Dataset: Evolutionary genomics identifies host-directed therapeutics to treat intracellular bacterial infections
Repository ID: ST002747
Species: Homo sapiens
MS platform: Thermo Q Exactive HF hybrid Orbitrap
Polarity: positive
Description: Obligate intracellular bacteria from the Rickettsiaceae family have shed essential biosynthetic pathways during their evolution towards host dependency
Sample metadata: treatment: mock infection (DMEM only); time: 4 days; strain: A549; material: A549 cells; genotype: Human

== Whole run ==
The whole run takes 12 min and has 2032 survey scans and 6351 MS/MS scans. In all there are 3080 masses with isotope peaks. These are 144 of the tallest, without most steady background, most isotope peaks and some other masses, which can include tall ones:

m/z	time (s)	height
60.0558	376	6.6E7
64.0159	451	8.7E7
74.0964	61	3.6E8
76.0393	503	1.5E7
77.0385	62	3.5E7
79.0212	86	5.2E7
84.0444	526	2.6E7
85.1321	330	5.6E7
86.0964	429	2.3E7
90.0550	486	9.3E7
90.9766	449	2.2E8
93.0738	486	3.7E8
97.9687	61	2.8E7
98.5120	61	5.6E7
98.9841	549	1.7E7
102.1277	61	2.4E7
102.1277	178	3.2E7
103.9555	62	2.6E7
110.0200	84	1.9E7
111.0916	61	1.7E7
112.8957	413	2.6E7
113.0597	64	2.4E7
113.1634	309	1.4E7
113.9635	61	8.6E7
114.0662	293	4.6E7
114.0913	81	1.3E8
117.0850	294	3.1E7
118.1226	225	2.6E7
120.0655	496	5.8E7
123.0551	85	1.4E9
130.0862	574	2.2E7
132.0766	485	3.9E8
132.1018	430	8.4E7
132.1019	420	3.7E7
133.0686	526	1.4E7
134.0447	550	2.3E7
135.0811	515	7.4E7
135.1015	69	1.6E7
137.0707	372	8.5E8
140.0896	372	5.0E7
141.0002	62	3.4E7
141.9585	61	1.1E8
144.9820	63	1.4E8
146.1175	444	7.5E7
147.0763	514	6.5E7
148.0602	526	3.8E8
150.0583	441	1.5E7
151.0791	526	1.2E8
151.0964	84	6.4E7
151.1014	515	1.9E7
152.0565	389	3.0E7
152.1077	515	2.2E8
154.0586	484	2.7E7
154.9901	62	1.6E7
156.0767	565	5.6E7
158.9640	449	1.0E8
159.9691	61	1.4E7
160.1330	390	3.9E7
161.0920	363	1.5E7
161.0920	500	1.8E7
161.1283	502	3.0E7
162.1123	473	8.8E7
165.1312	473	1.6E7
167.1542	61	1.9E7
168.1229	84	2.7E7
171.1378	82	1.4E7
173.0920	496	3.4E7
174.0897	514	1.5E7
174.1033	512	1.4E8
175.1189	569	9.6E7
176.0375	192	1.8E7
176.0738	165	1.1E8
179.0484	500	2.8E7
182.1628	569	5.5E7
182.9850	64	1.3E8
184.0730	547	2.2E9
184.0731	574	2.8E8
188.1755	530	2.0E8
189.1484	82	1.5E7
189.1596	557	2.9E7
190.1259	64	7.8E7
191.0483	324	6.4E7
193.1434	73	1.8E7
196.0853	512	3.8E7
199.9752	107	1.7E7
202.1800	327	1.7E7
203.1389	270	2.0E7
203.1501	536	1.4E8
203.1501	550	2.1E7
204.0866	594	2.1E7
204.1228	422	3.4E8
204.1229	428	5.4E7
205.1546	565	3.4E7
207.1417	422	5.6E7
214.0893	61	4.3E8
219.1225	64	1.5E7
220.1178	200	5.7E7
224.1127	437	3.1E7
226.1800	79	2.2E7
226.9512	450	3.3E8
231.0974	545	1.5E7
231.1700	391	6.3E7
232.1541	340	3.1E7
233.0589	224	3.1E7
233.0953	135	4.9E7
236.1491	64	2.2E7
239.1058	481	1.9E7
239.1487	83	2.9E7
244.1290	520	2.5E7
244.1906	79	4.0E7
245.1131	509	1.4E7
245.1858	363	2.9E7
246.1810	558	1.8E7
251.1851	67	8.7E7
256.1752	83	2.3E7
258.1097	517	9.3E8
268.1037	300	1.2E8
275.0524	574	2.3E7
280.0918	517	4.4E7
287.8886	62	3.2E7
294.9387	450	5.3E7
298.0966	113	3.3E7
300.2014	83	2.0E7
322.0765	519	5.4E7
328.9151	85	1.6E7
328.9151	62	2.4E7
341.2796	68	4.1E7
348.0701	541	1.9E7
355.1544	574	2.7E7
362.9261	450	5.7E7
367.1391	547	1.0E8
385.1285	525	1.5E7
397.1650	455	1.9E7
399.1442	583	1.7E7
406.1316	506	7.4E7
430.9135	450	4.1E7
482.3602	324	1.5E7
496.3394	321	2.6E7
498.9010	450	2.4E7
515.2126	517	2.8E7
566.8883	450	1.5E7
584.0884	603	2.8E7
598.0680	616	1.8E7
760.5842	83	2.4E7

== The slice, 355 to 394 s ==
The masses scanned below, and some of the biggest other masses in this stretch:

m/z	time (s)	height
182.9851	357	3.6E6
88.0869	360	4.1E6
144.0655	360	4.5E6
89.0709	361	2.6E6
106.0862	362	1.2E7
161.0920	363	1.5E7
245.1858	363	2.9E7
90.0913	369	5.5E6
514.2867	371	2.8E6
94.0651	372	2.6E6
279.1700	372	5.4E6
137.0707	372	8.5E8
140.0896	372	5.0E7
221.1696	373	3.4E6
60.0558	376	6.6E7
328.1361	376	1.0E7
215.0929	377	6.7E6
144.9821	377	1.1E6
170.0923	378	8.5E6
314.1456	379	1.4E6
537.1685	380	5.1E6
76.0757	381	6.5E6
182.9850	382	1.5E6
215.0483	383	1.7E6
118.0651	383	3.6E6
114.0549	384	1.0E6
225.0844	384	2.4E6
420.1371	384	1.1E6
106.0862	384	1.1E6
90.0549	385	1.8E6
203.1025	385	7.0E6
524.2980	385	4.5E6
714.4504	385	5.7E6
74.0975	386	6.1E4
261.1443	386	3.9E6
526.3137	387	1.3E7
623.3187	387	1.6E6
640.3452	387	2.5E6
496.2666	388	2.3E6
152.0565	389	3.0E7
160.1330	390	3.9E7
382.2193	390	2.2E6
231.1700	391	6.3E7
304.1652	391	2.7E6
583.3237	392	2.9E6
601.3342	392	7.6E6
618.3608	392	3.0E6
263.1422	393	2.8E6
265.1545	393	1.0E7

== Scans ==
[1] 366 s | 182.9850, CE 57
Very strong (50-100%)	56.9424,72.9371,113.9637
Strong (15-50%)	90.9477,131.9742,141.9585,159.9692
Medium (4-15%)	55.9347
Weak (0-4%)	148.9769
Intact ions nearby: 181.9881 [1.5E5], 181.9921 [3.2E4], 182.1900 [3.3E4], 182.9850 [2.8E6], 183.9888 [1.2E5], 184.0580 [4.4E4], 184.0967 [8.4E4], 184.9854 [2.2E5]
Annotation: Reads as inorganic or metal-containing ion. Confidence 0.80.

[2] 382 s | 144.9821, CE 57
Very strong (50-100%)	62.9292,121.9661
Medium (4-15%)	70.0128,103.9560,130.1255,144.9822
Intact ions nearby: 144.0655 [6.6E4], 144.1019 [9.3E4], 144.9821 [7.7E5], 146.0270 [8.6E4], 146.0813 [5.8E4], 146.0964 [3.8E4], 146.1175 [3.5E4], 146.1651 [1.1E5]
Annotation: Reads as inorganic or metal-containing ion. Confidence 0.80.

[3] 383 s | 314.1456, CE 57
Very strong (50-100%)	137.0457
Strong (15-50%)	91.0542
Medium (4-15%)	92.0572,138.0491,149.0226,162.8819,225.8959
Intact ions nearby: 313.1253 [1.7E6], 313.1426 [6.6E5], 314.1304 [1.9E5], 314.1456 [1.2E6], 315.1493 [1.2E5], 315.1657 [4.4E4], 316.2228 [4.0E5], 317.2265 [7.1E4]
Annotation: The ion is C19H21O4+. What was isolated is the M+1 isotope of that ion.

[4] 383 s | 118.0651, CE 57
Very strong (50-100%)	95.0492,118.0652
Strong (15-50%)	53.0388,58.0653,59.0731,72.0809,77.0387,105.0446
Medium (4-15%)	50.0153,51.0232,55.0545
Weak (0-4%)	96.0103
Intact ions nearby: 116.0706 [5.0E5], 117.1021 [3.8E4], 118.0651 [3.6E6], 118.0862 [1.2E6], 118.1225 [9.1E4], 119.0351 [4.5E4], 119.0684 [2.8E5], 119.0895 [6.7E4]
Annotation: The ion is C8H8N+.

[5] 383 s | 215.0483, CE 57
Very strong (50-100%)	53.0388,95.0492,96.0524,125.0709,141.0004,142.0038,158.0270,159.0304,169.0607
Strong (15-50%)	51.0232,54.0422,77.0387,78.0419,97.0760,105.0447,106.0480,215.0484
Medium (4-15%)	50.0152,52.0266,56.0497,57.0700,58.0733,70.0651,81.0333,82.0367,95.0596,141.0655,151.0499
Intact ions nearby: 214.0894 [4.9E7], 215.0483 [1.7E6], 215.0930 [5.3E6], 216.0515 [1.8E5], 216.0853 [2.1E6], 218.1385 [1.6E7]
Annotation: Tentatively 1-(benzenesulfonyl)-3-methylurea, CNC(=O)NS(=O)(=O)c1ccccc1 (C8H10N2O3S, [M+H]+). Confidence 0.63. The spectrum may be mixed.
Candidates for C8H10N2O3S [M+H]+, with the chance of each:
  1-(benzenesulfonyl)-3-methylurea, CNC(=O)NS(=O)(=O)c1ccccc1: 0.63
  none of these: 0.37
Peak assignments:
  51.0232 C4H3+
  53.0388 C4H5+
  57.0700 C4H9+
  70.0651 C4H8N+
  77.0387 C6H5+
  81.0333 C5H5O+
  95.0492 C6H7O+
  95.0596 C5H7N2+
  97.0760 C5H9N2+
  105.0447 C6H5N2+
  125.0709 C6H9N2O+ (loss of C2H2O2S)
  141.0004 C6H5O2S+ (loss of C2H6N2O)
  141.0655 C6H9N2O2+ (loss of C2H2OS)
  151.0499 C7H7N2O2+ (loss of CH4OS)
  158.0270 C6H8NO2S+ (loss of C2H3NO)
  169.0607 C7H9N2O3+ (loss of CH2S)
  215.0484 C8H11N2O3S+ precursor

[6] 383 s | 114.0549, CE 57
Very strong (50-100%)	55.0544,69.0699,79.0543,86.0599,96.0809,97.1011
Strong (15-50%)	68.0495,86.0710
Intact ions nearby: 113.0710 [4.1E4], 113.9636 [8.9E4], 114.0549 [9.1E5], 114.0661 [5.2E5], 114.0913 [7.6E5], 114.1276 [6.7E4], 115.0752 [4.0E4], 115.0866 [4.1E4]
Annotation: Ion C5H8NO2+, likely [M+H]+ of C5H7NO2; structure open. The spectrum may be mixed.

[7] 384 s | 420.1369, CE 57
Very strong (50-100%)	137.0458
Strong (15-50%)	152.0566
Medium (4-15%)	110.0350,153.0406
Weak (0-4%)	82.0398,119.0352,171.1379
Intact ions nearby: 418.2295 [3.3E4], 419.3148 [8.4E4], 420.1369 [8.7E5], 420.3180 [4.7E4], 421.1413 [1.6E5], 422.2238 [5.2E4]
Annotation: Low-mass fragments fit 137.0458 C5H5N4O+, 110.0350 C4H4N3O+.

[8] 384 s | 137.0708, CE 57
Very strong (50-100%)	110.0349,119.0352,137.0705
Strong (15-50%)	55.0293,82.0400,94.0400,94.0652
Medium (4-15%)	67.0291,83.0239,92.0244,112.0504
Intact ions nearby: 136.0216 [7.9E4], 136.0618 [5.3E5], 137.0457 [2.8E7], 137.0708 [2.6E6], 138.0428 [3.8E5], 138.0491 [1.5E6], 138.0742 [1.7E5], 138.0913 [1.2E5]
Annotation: The ion is C7H9N2O+. This scan alone may not settle the call. The spectrum may be mixed.

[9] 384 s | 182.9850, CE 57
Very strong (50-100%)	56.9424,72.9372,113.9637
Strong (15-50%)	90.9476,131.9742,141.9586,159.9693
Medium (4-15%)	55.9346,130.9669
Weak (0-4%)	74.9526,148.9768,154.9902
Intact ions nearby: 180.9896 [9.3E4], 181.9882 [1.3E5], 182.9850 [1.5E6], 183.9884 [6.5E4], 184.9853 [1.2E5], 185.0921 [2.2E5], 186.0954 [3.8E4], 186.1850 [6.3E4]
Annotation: Reads as inorganic or metal-containing ion. Confidence 0.80.

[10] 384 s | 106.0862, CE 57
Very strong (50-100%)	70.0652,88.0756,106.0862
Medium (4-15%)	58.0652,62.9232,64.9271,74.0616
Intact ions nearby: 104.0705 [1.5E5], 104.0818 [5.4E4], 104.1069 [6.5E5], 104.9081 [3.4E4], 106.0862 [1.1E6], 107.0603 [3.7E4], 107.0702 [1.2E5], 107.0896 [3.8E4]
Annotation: Likely Diethanolamine, OCCNCCO or a close isomer (C4H11NO2, [M+H]+). Confidence 0.86. Class: Organonitrogen compounds.
Candidates for C4H11NO2 [M+H]+, with the chance of each:
  Diethanolamine, OCCNCCO: 0.46
  none of these: 0.54
Peak assignments:
  58.0652 C3H8N+ (loss of CH4O2)
  70.0652 C4H8N+ (loss of 2 H2O)
  88.0756 C4H10NO+ (loss of H2O)
  106.0862 C4H12NO2+ precursor

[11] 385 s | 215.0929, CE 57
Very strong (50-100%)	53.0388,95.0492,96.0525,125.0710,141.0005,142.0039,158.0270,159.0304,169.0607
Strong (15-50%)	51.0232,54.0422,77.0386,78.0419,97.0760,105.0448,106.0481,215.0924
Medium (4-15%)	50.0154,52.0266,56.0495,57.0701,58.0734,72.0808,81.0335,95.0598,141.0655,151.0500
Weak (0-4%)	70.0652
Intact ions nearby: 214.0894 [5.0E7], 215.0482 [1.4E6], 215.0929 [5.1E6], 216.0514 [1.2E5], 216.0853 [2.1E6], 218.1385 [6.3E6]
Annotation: Losses from the precursor: C4H8 to 159.0304. Low-mass fragments fit 125.0710 C6H9N2O+, 105.0448 C6H5N2+, 97.0760 C5H9N2+, 95.0492 C6H7O+, 77.0386 C6H5+, 72.0808 C4H10N+, 57.0701 C4H9+, 56.0495 C3H6N+, 53.0388 C4H5+, 51.0232 C4H3+.

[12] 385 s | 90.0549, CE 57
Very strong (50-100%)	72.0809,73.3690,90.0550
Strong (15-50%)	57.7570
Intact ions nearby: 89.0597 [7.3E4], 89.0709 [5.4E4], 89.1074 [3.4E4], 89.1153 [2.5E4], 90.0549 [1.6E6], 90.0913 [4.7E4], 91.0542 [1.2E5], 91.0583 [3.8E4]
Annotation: The ion is C3H8NO2+. This scan alone may not settle the call. Some main peaks are unassigned, so the spectrum may be mixed.

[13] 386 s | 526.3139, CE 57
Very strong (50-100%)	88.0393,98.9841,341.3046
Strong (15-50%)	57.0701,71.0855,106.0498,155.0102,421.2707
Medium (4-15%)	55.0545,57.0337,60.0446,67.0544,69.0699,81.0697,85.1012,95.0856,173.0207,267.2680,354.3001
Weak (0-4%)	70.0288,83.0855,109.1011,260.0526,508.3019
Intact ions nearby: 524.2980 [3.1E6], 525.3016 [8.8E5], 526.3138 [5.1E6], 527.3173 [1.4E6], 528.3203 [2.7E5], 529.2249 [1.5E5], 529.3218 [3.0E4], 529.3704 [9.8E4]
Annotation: A weak lead: LPS 18:0, C24H48NO9P, [M+H]+. Confidence 0.70.
Peak assignments:
  55.0545 C4H7+
  57.0337 C3H5O+
  57.0701 C4H9+
  60.0446 C2H6NO+
  67.0544 C5H7+
  69.0699 C5H9+
  71.0855 C5H11+
  81.0697 C6H9+
  85.1012 C6H13+
  88.0393 C3H6NO2+
  95.0856 C7H11+
  98.9841 H4O4P+
  106.0498 C3H8NO3+
  155.0102 C3H8O5P+
  173.0207 C3H10O6P+
  267.2680 C18H35O+
  341.3046 C21H41O3+
  354.3001 C21H40NO3+
  421.2707 C21H42O6P+

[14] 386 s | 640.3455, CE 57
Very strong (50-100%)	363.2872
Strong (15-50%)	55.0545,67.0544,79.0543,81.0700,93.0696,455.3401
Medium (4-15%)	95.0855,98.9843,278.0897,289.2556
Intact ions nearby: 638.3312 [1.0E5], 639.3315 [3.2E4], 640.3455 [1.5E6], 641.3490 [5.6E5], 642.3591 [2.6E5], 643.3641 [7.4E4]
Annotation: Tentative composition C29H55NO12P+.

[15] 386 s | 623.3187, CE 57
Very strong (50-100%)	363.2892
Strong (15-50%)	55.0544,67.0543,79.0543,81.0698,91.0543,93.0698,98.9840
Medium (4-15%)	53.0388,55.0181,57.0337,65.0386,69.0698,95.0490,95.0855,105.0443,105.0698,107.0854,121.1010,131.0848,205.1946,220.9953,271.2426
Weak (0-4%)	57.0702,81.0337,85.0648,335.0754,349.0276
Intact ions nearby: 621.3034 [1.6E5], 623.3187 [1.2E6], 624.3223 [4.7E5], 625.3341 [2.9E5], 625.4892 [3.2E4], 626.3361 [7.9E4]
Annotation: A weak lead: LPI 20:3, C29H51O12P, [M+H]+. Confidence 0.57.
Peak assignments:
  53.0388 C4H5+
  55.0181 C3H3O+
  55.0544 C4H7+
  57.0337 C3H5O+
  65.0386 C5H5+
  67.0543 C5H7+
  69.0698 C5H9+
  79.0543 C6H7+
  81.0698 C6H9+
  91.0543 C7H7+
  93.0698 C7H9+
  95.0490 C6H7O+
  95.0855 C7H11+
  98.9840 H4O4P+
  105.0698 C8H9+
  107.0854 C8H11+
  121.1010 C9H13+
  131.0848 C10H11+
  205.1946 C15H25+
  271.2426 C20H31+
  363.2892 C23H39O3+

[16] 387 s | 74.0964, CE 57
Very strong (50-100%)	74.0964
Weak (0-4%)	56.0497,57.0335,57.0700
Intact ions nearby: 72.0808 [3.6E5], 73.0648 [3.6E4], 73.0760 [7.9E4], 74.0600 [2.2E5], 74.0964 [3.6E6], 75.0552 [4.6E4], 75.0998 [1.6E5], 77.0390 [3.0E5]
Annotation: The ion is C4H12N+. May be an in-source fragment.

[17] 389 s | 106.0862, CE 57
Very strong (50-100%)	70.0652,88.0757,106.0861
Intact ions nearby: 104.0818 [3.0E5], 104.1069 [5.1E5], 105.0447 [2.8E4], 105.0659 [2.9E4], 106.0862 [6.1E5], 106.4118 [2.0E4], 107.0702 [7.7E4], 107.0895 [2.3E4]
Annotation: Likely Diethanolamine, OCCNCCO or a close isomer (C4H11NO2, [M+H]+). Confidence 0.84. Class: Organonitrogen compounds.
Candidates for C4H11NO2 [M+H]+, with the chance of each:
  Diethanolamine, OCCNCCO: 0.48
  none of these: 0.52
Peak assignments:
  70.0652 C4H8N+ (loss of 2 H2O)
  88.0757 C4H10NO+ (loss of H2O)
  106.0861 C4H12NO2+ precursor

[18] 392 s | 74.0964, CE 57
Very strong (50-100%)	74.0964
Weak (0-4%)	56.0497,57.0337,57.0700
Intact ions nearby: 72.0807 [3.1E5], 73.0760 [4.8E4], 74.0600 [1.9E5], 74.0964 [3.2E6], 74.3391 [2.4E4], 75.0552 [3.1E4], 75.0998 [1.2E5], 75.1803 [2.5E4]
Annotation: Tentative composition C4H12N+. May be an in-source fragment.

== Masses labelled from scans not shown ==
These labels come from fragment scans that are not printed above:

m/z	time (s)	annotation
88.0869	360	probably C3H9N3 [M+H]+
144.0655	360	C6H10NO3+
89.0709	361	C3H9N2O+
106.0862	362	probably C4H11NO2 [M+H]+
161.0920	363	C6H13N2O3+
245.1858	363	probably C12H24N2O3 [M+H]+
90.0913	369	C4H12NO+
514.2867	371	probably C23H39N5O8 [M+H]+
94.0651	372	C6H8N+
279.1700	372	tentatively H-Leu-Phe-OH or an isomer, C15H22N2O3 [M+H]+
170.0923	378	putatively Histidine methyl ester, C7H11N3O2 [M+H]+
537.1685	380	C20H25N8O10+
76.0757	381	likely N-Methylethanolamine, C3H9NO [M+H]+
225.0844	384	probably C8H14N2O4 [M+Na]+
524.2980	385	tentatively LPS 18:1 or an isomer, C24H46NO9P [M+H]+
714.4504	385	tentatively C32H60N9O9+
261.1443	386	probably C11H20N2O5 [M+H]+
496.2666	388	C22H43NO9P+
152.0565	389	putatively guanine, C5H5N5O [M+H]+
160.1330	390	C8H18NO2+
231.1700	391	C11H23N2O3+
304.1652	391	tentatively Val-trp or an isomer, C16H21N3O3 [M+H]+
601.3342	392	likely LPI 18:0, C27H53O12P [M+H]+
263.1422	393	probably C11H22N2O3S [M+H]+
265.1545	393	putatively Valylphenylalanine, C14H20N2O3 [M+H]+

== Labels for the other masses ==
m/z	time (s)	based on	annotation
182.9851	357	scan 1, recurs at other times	probably an inorganic or metal-containing ion (perhaps background, or a peak's tail)
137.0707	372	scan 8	probably C7H9N2O+ (the spectrum may be mixed)
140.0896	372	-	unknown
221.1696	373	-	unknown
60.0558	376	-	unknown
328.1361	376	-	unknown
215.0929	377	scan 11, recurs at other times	unknown (perhaps background, or a peak's tail)
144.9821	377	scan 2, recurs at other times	probably an inorganic or metal-containing ion (perhaps background, or a peak's tail)
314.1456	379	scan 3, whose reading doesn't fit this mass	unknown
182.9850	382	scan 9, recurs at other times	probably an inorganic or metal-containing ion (perhaps background, or a peak's tail)
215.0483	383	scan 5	tentatively 1-(benzenesulfonyl)-3-methylurea, C8H10N2O3S [M+H]+ (the spectrum may be mixed)
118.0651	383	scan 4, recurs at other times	probably C8H8N+ (perhaps background, or a peak's tail)
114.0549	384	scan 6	probably C5H7NO2 [M+H]+ (the spectrum may be mixed)
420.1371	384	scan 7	unknown
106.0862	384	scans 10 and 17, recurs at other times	likely Diethanolamine or an isomer, C4H11NO2 [M+H]+, usually a lab contaminant (perhaps background, or a peak's tail)
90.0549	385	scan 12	probably C3H8NO2+ (the spectrum may be mixed)
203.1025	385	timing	probably [M+H]+ of the molecule that gives 225.0844 (C8H14N2O4)
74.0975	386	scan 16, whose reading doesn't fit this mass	unknown
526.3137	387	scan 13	tentatively LPS 18:0, C24H48NO9P [M+H]+
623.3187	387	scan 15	tentatively LPI 20:3, C29H51O12P [M+H]+
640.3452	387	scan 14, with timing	probably [M+NH4]+ of the molecule that gives 623.3187 (tentatively LPI 20:3)
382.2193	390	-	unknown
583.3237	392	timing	probably [M+H-H2O]+ of the molecule that gives 601.3342 (likely LPI 18:0)
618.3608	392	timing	probably [M+NH4]+ of the molecule that gives 601.3342 (likely LPI 18:0)

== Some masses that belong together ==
- At 384 s, 2 masses probably come from one molecule, C8H14N2O4: 225.0844 [M+Na]+ and 203.1025 [M+H]+.
- At 387 s, 2 masses probably come from one molecule, tentatively LPI 20:3 (C29H51O12P): 623.3187 [M+H]+ and 640.3452 [M+NH4]+.
- At 392 s, 3 masses probably come from one molecule, likely LPI 18:0 (C27H53O12P): 601.3342 [M+H]+, 618.3608 [M+NH4]+ and 583.3237 [M+H-H2O]+.